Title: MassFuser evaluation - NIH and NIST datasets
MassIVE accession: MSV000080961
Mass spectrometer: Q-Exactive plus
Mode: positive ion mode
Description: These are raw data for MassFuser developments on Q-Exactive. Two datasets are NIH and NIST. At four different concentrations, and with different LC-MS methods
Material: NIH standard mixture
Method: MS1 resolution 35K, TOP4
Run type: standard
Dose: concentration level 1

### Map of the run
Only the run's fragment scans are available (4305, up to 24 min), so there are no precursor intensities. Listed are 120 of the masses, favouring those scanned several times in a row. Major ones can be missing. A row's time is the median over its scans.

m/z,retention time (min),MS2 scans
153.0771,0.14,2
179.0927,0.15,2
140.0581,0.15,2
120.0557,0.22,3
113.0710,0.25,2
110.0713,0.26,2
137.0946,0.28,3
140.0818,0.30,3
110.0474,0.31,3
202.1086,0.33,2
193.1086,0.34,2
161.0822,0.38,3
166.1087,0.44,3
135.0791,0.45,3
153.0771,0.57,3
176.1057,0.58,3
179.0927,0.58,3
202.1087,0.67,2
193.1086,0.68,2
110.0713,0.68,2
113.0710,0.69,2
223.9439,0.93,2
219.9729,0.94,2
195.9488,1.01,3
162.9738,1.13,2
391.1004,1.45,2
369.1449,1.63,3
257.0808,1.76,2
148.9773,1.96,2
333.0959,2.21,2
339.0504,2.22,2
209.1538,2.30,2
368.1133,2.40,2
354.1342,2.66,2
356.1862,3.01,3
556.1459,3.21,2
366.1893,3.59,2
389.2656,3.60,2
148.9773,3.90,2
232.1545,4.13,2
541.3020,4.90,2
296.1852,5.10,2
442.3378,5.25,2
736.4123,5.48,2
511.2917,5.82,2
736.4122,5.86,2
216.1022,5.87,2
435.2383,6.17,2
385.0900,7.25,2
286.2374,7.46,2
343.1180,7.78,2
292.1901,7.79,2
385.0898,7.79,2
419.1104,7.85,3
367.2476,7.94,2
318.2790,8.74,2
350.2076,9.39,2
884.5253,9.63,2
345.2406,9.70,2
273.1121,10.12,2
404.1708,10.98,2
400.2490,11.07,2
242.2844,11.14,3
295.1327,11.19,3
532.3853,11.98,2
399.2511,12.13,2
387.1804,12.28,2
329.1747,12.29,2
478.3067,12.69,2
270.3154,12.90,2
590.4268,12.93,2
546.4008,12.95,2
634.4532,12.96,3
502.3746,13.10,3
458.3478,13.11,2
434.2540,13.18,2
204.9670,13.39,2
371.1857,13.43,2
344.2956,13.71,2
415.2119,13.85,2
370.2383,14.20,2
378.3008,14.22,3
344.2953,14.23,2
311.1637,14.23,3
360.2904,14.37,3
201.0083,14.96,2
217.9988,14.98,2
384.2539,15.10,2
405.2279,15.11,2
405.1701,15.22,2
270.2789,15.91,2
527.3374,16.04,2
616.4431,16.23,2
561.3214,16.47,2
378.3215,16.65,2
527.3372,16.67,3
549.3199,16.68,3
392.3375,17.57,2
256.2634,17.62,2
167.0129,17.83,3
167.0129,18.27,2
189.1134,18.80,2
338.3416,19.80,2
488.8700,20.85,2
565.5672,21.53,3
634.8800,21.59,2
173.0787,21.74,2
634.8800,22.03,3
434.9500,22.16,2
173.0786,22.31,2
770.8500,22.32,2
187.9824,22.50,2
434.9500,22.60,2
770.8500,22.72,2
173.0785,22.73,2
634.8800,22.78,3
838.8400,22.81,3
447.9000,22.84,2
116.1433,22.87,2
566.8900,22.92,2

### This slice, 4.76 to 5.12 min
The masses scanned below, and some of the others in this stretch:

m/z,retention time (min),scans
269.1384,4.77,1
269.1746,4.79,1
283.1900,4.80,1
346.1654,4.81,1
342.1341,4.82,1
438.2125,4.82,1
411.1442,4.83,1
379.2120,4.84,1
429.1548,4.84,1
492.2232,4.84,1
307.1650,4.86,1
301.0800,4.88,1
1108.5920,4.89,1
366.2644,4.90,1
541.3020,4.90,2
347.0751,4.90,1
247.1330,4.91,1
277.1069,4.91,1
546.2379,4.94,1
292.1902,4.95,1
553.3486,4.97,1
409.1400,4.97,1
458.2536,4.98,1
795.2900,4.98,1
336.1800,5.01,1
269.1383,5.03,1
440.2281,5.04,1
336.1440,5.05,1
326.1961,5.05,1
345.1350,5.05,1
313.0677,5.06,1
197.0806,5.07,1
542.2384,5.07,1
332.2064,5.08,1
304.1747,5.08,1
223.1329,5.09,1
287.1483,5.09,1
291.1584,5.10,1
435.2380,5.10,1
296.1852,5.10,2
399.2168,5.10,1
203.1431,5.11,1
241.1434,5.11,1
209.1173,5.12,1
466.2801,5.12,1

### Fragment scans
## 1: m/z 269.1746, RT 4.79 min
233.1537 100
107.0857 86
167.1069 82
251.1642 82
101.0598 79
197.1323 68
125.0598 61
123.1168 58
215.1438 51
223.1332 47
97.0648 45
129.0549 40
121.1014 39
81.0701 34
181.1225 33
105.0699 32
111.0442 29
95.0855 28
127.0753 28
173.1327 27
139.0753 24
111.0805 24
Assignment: Composition C15H25O4+; not identified further. Estimated probability 1.00.
Peaks: 251.1642 C15H23O3+ (H2O lost); 233.1537 C15H21O2+ (2 H2O lost); 223.1332 C13H19O3+ (C2H6O lost); 215.1438 C15H19O+ (3 H2O lost); 197.1323 C15H17+; 181.1225 C11H17O2+ (C4H8O2 lost); 173.1327 C13H17+; 167.1069 C10H15O2+; 139.0753 C8H11O2+; 129.0549 C6H9O3+; 127.0753 C7H11O2+; 125.0598 C7H9O2+; 123.1168 C9H15+; 121.1014 C9H13+; 111.0805 C7H11O+; 111.0442 C6H7O2+; 107.0857 C8H11+; 105.0699 C8H9+; 101.0598 C5H9O2+; 97.0648 C6H9O+; 95.0855 C7H11+; 81.0701 C6H9+

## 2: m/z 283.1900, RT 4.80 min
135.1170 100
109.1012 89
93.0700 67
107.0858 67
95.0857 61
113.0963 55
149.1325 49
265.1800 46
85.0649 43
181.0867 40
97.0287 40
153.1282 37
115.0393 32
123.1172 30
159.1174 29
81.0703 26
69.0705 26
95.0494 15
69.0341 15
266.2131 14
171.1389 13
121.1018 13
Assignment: Composition C16H27O4+; not identified further. Estimated probability 0.98.
Peaks: 265.1800 C16H25O3+ (H2O lost); 181.0867 C10H13O3+; 171.1389 C10H19O2+; 153.1282 C10H17O+; 149.1325 C11H17+; 135.1170 C10H15+; 123.1172 C9H15+; 121.1018 C9H13+; 115.0393 C5H7O3+; 113.0963 C7H13O+; 109.1012 C8H13+; 107.0858 C8H11+; 97.0287 C5H5O2+; 95.0857 C7H11+; 95.0494 C6H7O+; 93.0700 C7H9+; 85.0649 C5H9O+; 81.0703 C6H9+; 69.0705 C5H9+; 69.0341 C4H5O+

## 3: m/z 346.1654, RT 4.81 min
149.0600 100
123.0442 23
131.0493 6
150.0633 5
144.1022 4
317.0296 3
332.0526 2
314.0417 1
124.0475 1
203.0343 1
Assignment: Composition C19H24NO5+; not identified further. Estimated probability 1.00.
Peaks: 149.0600 C9H9O2+; 131.0493 C9H7O+; 123.0442 C7H7O2+

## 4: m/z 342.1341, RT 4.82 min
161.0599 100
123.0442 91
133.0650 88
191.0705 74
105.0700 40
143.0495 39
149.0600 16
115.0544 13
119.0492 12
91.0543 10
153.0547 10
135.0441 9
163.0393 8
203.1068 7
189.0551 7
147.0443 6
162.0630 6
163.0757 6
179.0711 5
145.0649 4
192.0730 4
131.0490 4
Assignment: The ion is best explained as C19H20NO5+.
Peaks: 203.1068 C13H15O2+; 191.0705 C11H11O3+; 189.0551 C11H9O3+; 179.0711 C10H11O3+; 163.0757 C10H11O2+; 163.0393 C9H7O3+; 161.0599 C10H9O2+; 153.0547 C8H9O3+; 149.0600 C9H9O2+; 147.0443 C9H7O2+; 145.0649 C10H9O+; 143.0495 C10H7O+; 135.0441 C8H7O2+; 133.0650 C9H9O+; 123.0442 C7H7O2+; 119.0492 C8H7O+; 115.0544 C9H7+; 105.0700 C8H9+; 91.0543 C7H7+

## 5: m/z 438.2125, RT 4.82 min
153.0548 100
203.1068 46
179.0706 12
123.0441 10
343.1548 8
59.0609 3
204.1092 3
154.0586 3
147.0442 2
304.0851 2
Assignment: Tentatively COc1cc(CCC(CC(O)CCc2ccc(O)c(O)c2)OC(C)=O)cc(O)c1O (C22H28O8, [M+NH4]+). Estimated probability 0.58.
Peaks: 343.1548 C20H23O5+; 203.1068 C13H15O2+; 179.0706 C10H11O3+; 153.0548 C8H9O3+; 123.0441 C7H7O2+
Ranked candidates for C22H28O8 [M+NH4]+: 0.58 COc1cc(CCC(CC(O)CCc2ccc(O)c(O)c2)OC(C)=O)cc(O)c1O; 0.24 COc1cc(CCC(O)CC(CCc2ccc(O)c(O)c2)OC(C)=O)cc(O)c1O; 0.18 other

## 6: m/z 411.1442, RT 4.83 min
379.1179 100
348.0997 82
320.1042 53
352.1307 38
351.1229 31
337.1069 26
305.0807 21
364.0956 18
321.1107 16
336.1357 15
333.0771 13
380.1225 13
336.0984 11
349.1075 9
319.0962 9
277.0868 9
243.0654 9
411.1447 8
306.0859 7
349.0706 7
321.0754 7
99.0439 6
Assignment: Composition C23H23O7+; not identified further. Estimated probability 0.98.
Peaks: 411.1447 C23H23O7+ precursor; 379.1179 C22H19O6+ (CH4O lost); 364.0956 C21H16O6+•; 352.1307 C21H20O5+•; 351.1229 C21H19O5+ (C2H4O2 lost); 349.1075 C21H17O5+ (C2H6O2 lost); 349.0706 C20H13O6+; 348.0997 C21H16O5+•; 337.1069 C20H17O5+ (C3H6O2 lost); 336.1357 C21H20O4+•; 336.0984 C20H16O5+•; 333.0771 C20H13O5+; 321.0754 C19H13O5+ (C4H10O2 lost); 320.1042 C20H16O4+•; 319.0962 C20H15O4+ (C3H8O3 lost); 305.0807 C19H13O4+; 277.0868 C18H13O3+; 243.0654 C14H11O4+; 99.0439 C5H7O2+

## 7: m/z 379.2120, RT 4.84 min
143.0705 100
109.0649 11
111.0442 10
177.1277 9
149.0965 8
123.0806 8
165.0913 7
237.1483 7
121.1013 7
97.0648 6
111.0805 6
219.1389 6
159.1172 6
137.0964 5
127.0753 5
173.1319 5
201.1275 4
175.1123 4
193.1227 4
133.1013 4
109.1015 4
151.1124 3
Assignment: Ion formula probably C21H31O6+. Estimated probability 0.86.
Peaks: 237.1483 C14H21O3+; 219.1389 C14H19O2+; 201.1275 C14H17O+; 193.1227 C12H17O2+; 177.1277 C12H17O+; 175.1123 C12H15O+; 173.1319 C13H17+; 165.0913 C10H13O2+; 159.1172 C12H15+; 149.0965 C10H13O+; 143.0705 C7H11O3+; 137.0964 C9H13O+; 133.1013 C10H13+; 127.0753 C7H11O2+; 123.0806 C8H11O+; 121.1013 C9H13+; 111.0805 C7H11O+; 111.0442 C6H7O2+; 109.1015 C8H13+; 109.0649 C7H9O+; 97.0648 C6H9O+

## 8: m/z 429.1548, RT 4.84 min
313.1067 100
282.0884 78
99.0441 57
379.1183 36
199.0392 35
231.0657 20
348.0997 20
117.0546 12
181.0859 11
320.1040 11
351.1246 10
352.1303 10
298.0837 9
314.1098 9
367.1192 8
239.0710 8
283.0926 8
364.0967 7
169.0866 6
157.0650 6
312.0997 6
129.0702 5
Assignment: Composition C23H25O8+; not identified further. Estimated probability 0.98.
Peaks: 379.1183 C22H19O6+; 367.1192 C21H19O6+ (C2H6O2 lost); 348.0997 C21H16O5+•; 320.1040 C20H16O4+•; 313.1067 C18H17O5+; 282.0884 C17H14O4+•; 239.0710 C15H11O3+; 231.0657 C13H11O4+; 199.0392 C12H7O3+; 181.0859 C10H13O3+; 169.0866 C9H13O3+; 157.0650 C11H9O+; 129.0702 C10H9+; 117.0546 C5H9O3+; 99.0441 C5H7O2+
Ranked candidates: 0.26 COC(=O)C1C(c2cc(OC)c(OC)c(OC)c2)c2cc3c(cc2C(O)C1CO)OCO3 as [M+H-H2O]+; 0.13 COc1cc(C2c3cc4c(cc3C(OC)C3COC(=O)C23)OCO4)cc(OC)c1OC as [M+H]+; 0.08 COc1cc(C2c3cc4c(cc3C(OC)C3C(=O)OCC23)OCO4)cc(OC)c1OC as [M+H]+; 0.53 other

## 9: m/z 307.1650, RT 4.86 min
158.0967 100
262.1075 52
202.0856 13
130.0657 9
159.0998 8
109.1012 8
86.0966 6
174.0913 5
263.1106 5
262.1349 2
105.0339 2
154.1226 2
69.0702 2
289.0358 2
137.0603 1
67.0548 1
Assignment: Composition C16H23N2O4+; not identified further. Estimated probability 0.96.
Peaks: 262.1075 C14H16NO4+ (C2H7N lost); 202.0856 C12H12NO2+; 174.0913 C11H12NO+; 158.0967 C11H12N+; 130.0657 C9H8N+; 109.1012 C8H13+; 86.0966 C5H12N+

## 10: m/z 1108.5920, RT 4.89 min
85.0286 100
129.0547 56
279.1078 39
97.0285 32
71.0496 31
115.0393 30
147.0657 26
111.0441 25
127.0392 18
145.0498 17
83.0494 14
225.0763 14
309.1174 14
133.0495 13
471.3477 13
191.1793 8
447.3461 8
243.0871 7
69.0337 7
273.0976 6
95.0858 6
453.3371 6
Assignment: Ion C53H90NO23+, likely [M+NH4]+ of C53H86O23; structure open. Estimated probability 0.95.
Peaks: 471.3477 C30H47O4+; 453.3371 C30H45O3+; 447.3461 C28H47O4+; 309.1174 C12H21O9+; 279.1078 C11H19O8+; 273.0976 C12H17O7+; 243.0871 C11H15O6+; 225.0763 C11H13O5+; 191.1793 C14H23+; 147.0657 C6H11O4+; 145.0498 C6H9O4+; 133.0495 C5H9O4+; 129.0547 C6H9O3+; 127.0392 C6H7O3+; 115.0393 C5H7O3+; 111.0441 C6H7O2+; 97.0285 C5H5O2+; 95.0858 C7H11+; 85.0286 C4H5O2+; 83.0494 C5H7O+; 71.0496 C4H7O+; 69.0337 C4H5O+
Ranked candidates for C53H86O23 [M+NH4]+: 0.12 CC1OC(OC2C(OC(=O)C34CCC(C)(C)CC3C3=CCC5C6(C)CC(O)C(OC7OC(CO)C(O)C(O)C7O)C(C)(CO)C6CCC5(C)C3(C)CC4)OC(CO)C(O)C2O)C(O)C(O)C1OC1OCC(O)C(O)C1O; 0.88 other

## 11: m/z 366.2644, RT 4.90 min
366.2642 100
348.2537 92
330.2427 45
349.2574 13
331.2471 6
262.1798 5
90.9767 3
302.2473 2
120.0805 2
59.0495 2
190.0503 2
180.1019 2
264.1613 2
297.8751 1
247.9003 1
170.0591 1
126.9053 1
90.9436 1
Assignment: Ion C21H36NO4+, likely [M+H]+ of C21H35NO4; structure open. Estimated probability 0.78.
Peaks: 366.2642 C21H36NO4+ precursor; 348.2537 C21H34NO3+ (H2O lost); 330.2427 C21H32NO2+ (2 H2O lost); 262.1798 C16H24NO2+

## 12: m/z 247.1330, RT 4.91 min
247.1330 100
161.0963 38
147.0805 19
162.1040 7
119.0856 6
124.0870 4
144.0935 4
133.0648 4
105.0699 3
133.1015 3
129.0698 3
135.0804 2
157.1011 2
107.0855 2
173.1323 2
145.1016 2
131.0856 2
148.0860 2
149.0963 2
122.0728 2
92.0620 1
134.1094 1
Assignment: Composition C15H19O3+; not identified further. Estimated probability 1.00.
Peaks: 247.1330 C15H19O3+ precursor; 173.1323 C13H17+ (C2H2O3 lost); 162.1040 C11H14O+•; 161.0963 C11H13O+ (C4H6O2 lost); 157.1011 C12H13+ (C3H6O3 lost); 147.0805 C10H11O+; 145.1016 C11H13+; 135.0804 C9H11O+; 133.1015 C10H13+; 133.0648 C9H9O+; 131.0856 C10H11+; 129.0698 C10H9+; 119.0856 C9H11+; 107.0855 C8H11+; 105.0699 C8H9+

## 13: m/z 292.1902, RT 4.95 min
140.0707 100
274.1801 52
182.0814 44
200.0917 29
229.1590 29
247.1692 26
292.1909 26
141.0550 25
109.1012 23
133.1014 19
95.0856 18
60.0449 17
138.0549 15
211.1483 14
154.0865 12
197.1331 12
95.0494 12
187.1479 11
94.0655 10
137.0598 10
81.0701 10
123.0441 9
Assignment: Ion formula probably C17H26NO3+. Estimated probability 0.83.
Peaks: 292.1909 C17H26NO3+ precursor; 274.1801 C17H24NO2+ (H2O lost); 247.1692 C16H23O2+ (CH3NO lost); 229.1590 C16H21O+ (CH5NO2 lost); 211.1483 C16H19+; 197.1331 C15H17+; 187.1479 C14H19+; 182.0814 C9H12NO3+; 154.0865 C8H12NO2+; 141.0550 C7H9O3+; 140.0707 C7H10NO2+; 138.0549 C7H8NO2+; 137.0598 C8H9O2+; 133.1014 C10H13+; 123.0441 C7H7O2+; 109.1012 C8H13+; 95.0856 C7H11+; 95.0494 C6H7O+; 94.0655 C6H8N+; 81.0701 C6H9+; 60.0449 C2H6NO+

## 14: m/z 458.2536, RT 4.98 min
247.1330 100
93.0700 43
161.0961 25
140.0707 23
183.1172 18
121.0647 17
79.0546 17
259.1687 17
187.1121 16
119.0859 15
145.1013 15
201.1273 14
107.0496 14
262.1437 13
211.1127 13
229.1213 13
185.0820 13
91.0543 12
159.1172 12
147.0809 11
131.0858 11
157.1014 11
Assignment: Composition C26H36NO6+; not identified further. Estimated probability 0.96.
Peaks: 262.1437 C15H20NO3+; 259.1687 C17H23O2+; 247.1330 C15H19O3+; 211.1127 C15H15O+; 201.1273 C14H17O+; 187.1121 C13H15O+; 185.0820 C9H13O4+; 183.1172 C14H15+; 161.0961 C11H13O+; 159.1172 C12H15+; 157.1014 C12H13+; 147.0809 C10H11O+; 145.1013 C11H13+; 140.0707 C7H10NO2+; 131.0858 C10H11+; 121.0647 C8H9O+; 119.0859 C9H11+; 107.0496 C7H7O+; 93.0700 C7H9+; 91.0543 C7H7+; 79.0546 C6H7+
Ranked candidates for C26H35NO6 [M+H]+: 0.16 Lactimidomycin, CC(=CC(C)C(=O)CC(O)CC1CC(=O)NC(=O)C1)C1OC(=O)C=CCCC=CC=CC1C; 0.84 other

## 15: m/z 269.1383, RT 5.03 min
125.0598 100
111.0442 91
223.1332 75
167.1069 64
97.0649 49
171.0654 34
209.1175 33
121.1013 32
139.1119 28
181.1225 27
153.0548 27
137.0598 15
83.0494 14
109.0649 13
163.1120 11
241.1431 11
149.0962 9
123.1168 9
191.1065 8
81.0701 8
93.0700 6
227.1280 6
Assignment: Composition C14H21O5+; not identified further. Estimated probability 1.00.
Peaks: 241.1431 C13H21O4+ (CO lost); 227.1280 C12H19O4+ (C2H2O lost); 223.1332 C13H19O3+ (CH2O2 lost); 209.1175 C12H17O3+ (C2H4O2 lost); 191.1065 C12H15O2+ (C2H6O3 lost); 181.1225 C11H17O2+ (C3H4O3 lost); 171.0654 C8H11O4+ (C6H10O lost); 167.1069 C10H15O2+; 163.1120 C11H15O+; 153.0548 C8H9O3+; 149.0962 C10H13O+; 139.1119 C9H15O+; 137.0598 C8H9O2+; 125.0598 C7H9O2+; 123.1168 C9H15+; 121.1013 C9H13+; 111.0442 C6H7O2+; 109.0649 C7H9O+; 97.0649 C6H9O+; 93.0700 C7H9+; 83.0494 C5H7O+; 81.0701 C6H9+

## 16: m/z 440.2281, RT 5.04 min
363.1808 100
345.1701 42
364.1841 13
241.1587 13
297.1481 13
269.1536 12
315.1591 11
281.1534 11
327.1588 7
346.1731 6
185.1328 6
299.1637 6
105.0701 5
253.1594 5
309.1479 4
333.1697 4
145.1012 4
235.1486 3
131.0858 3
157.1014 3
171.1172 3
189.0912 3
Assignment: Ion C22H34NO8+, likely [M+NH4]+ of C22H30O8; structure open. Estimated probability 0.98.
Peaks: 363.1808 C20H27O6+ (C2H7NO2 lost); 345.1701 C20H25O5+; 327.1588 C20H23O4+; 315.1591 C19H23O4+; 309.1479 C20H21O3+; 299.1637 C19H23O3+; 297.1481 C19H21O3+; 281.1534 C19H21O2+; 241.1587 C17H21O+; 185.1328 C14H17+; 105.0701 C8H9+

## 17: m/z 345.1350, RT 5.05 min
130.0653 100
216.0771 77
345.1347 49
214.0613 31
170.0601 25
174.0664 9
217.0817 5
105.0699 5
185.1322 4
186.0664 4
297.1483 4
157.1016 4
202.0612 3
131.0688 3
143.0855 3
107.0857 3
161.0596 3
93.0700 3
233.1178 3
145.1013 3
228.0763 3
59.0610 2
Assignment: Neutral formula C20H16N4O2 ([M+H]+); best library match Glyantrypine, SMILES c12ccccc1nc1n(c2=O)C(Cc2c[nH]c3ccccc23)C(=O)NC1. A positional isomer or stereoisomer could give the same spectrum.
Peaks: 345.1347 C20H17N4O2+ precursor; 228.0763 C12H10N3O2+ (piece *CC1C(=O)NCc2nc3ccccc3c(=O)n21); 216.0771 C11H10N3O2+ (piece *C1C(=O)NCc2nc3ccccc3c(=O)n21); 214.0613 C11H8N3O2+ (piece *C1C(=O)NCc2nc3ccccc3c(=O)n21); 202.0612 C10H8N3O2+; 186.0664 C10H8N3O+; 174.0664 C9H8N3O+; 170.0601 C11H8NO+; 130.0653 C9H8N+ indolylmethyl (quinolinium)

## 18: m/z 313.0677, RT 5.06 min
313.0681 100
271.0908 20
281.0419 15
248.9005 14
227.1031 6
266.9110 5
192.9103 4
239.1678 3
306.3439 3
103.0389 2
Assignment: Mass differences fit CH4O to 281.0419. Fragments with one fitting formula: 103.0389 C4H7O3+. Formula: undetermined. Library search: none.

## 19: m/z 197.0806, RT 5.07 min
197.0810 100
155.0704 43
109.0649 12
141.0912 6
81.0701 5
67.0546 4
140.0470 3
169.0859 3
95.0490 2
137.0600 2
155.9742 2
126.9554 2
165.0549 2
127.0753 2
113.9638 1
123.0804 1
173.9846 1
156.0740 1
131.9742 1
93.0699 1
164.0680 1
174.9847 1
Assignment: Composition C10H13O4+; not identified further. Possibly formed in the source. Estimated probability 1.00.
Peaks: 197.0810 C10H13O4+ precursor; 169.0859 C9H13O3+ (CO lost); 165.0549 C9H9O3+ (CH4O lost); 155.0704 C8H11O3+ (C2H2O lost); 141.0912 C8H13O2+ (C2O2 lost); 137.0600 C8H9O2+ (C2H4O2 lost); 109.0649 C7H9O+ (C3H4O3 lost); 95.0490 C6H7O+; 81.0701 C6H9+; 67.0546 C5H7+

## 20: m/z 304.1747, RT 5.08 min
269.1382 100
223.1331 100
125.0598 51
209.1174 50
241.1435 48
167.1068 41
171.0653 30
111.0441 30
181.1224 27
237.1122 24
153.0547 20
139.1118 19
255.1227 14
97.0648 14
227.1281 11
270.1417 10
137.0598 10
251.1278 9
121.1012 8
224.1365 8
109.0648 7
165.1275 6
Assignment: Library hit: methyl 2-ethyl-4-[(3R,4R,5S)-5-hydroxy-4,5-dimethyl-2-oxooxolan-3-yl]-2-methyl-3-oxobutanoate; C14H22O6; [M+NH4]+; OC1(C)OC(=O)C(CC(=O)C(C)(CC)C(=O)OC)C1C. No standard was run, so an isomer is possible.
Peaks: 269.1382 C14H21O5+ (H2O + NH3 lost); 255.1227 C13H19O5+; 251.1278 C14H19O4+ (2 H2O + NH3 lost); 241.1435 C13H21O4+ (CH5NO2 lost); 237.1122 C13H17O4+; 227.1281 C12H19O4+ (piece *C(C)(CC)C(=O)CC1C(=O)OC(C)(O)C1C); 223.1331 C13H19O3+; 209.1174 C12H17O3+; 181.1224 C11H17O2+; 171.0653 C8H11O4+ (piece *C(=O)CC1C(=O)OC(C)(O)C1C); 167.1068 C10H15O2+; 165.1275 C11H17O+; 153.0547 C8H9O3+; 139.1118 C9H15O+; 137.0598 C8H9O2+; 125.0598 C7H9O2+; 121.1012 C9H13+; 111.0441 C6H7O2+; 109.0648 C7H9O+; 97.0648 C6H9O+

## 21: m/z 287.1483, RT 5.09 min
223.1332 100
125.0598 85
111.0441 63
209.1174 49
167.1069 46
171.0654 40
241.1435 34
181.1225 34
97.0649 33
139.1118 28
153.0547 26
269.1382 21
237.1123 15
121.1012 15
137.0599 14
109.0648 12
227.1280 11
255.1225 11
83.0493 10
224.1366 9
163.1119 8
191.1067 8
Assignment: Comes out with scan 20, and together they fit one molecule, C14H22O6, as [M+NH4]+ there and [M+H]+ here. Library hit: methyl 2-ethyl-4-[(3R,4R,5S)-5-hydroxy-4,5-dimethyl-2-oxooxolan-3-yl]-2-methyl-3-oxobutanoate; C14H22O6; [M+H]+; CCC(C)(C(=O)CC1C(=O)OC(C)(O)C1C)C(=O)OC.
Peaks: 241.1435 C13H21O4+ (CH2O2 lost); 237.1123 C13H17O4+; 227.1280 C12H19O4+ (piece *C(C)(CC)C(=O)CC1C(=O)OC(C)(O)C1C); 223.1332 C13H19O3+ (CH2O2 + H2O lost); 209.1174 C12H17O3+ (C2H6O3 lost); 191.1067 C12H15O2+; 181.1225 C11H17O2+; 171.0654 C8H11O4+ (piece *C(=O)CC1C(=O)OC(C)(O)C1C); 167.1069 C10H15O2+; 163.1119 C11H15O+; 153.0547 C8H9O3+; 139.1118 C9H15O+; 137.0599 C8H9O2+; 125.0598 C7H9O2+; 121.1012 C9H13+; 111.0441 C6H7O2+; 109.0648 C7H9O+; 97.0649 C6H9O+; 83.0493 C5H7O+

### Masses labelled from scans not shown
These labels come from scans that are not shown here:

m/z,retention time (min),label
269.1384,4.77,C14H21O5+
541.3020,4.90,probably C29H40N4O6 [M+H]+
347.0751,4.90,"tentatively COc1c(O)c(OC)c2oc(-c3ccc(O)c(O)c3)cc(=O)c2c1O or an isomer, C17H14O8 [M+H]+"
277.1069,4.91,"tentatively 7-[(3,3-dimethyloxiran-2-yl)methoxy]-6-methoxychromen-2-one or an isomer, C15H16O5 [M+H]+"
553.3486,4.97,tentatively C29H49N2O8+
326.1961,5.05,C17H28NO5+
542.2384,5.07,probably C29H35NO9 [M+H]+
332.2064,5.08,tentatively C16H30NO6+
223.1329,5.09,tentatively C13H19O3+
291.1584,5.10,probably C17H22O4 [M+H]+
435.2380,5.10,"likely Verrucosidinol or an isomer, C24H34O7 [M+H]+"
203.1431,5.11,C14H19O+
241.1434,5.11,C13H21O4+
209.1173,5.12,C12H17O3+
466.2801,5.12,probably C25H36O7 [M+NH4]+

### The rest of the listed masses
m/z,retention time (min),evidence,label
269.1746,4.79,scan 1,C15H25O4+
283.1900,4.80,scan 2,C16H27O4+
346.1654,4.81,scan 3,C19H24NO5+
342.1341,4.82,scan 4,C19H20NO5+
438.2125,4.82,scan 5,"tentatively COc1cc(CCC(CC(O)CCc2ccc(O)c(O)c2)OC(C)=O)cc(O)c1O, C22H28O8 [M+NH4]+"
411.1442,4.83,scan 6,C23H23O7+
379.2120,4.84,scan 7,tentatively C21H31O6+
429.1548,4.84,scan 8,C23H25O8+
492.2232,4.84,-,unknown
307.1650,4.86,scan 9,C16H23N2O4+
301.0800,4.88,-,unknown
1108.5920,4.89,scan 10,probably C53H86O23 [M+NH4]+
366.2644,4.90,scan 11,probably C21H35NO4 [M+H]+
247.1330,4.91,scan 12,C15H19O3+
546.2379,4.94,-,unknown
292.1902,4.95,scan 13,tentatively C17H26NO3+
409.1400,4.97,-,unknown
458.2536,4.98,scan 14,C26H36NO6+
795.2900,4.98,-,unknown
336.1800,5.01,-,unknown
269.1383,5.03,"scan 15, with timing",probably [M+H-H2O]+ of the molecule that gives 287.1483 (C14H22O6)
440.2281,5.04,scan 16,probably C22H30O8 [M+NH4]+
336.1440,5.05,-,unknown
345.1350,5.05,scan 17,"putatively Glyantrypine, C20H16N4O2 [M+H]+"
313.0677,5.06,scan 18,unknown
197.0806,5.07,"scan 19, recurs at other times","C10H13O4+ (perhaps background, or a peak's tail)"
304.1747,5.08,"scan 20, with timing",probably [M+NH4]+ of the molecule that gives 287.1483 (C14H22O6)
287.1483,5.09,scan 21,"putatively methyl 2-ethyl-4-[(3R,4R,5S)-5-hydroxy-4,5-dimethyl-2-oxooxolan-3-yl]-2-methyl-3-oxobutanoate, C14H22O6 [M+H]+"
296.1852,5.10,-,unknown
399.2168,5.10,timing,probably [M+H-2H2O]+ of the molecule that gives 435.2380 (likely Verrucosidinol or an isomer)

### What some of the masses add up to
- At 5.09 min, 3 masses probably come from one molecule, putatively methyl 2-ethyl-4-[(3R,4R,5S)-5-hydroxy-4,5-dimethyl-2-oxooxolan-3-yl]-2-methyl-3-oxobutanoate (C14H22O6): 287.1483 [M+H]+, 304.1747 [M+NH4]+ and 269.1383 [M+H-H2O]+.
- At 5.10 min, 2 masses probably come from one molecule, likely Verrucosidinol or an isomer (C24H34O7): 435.2380 [M+H]+ and 399.2168 [M+H-2H2O]+.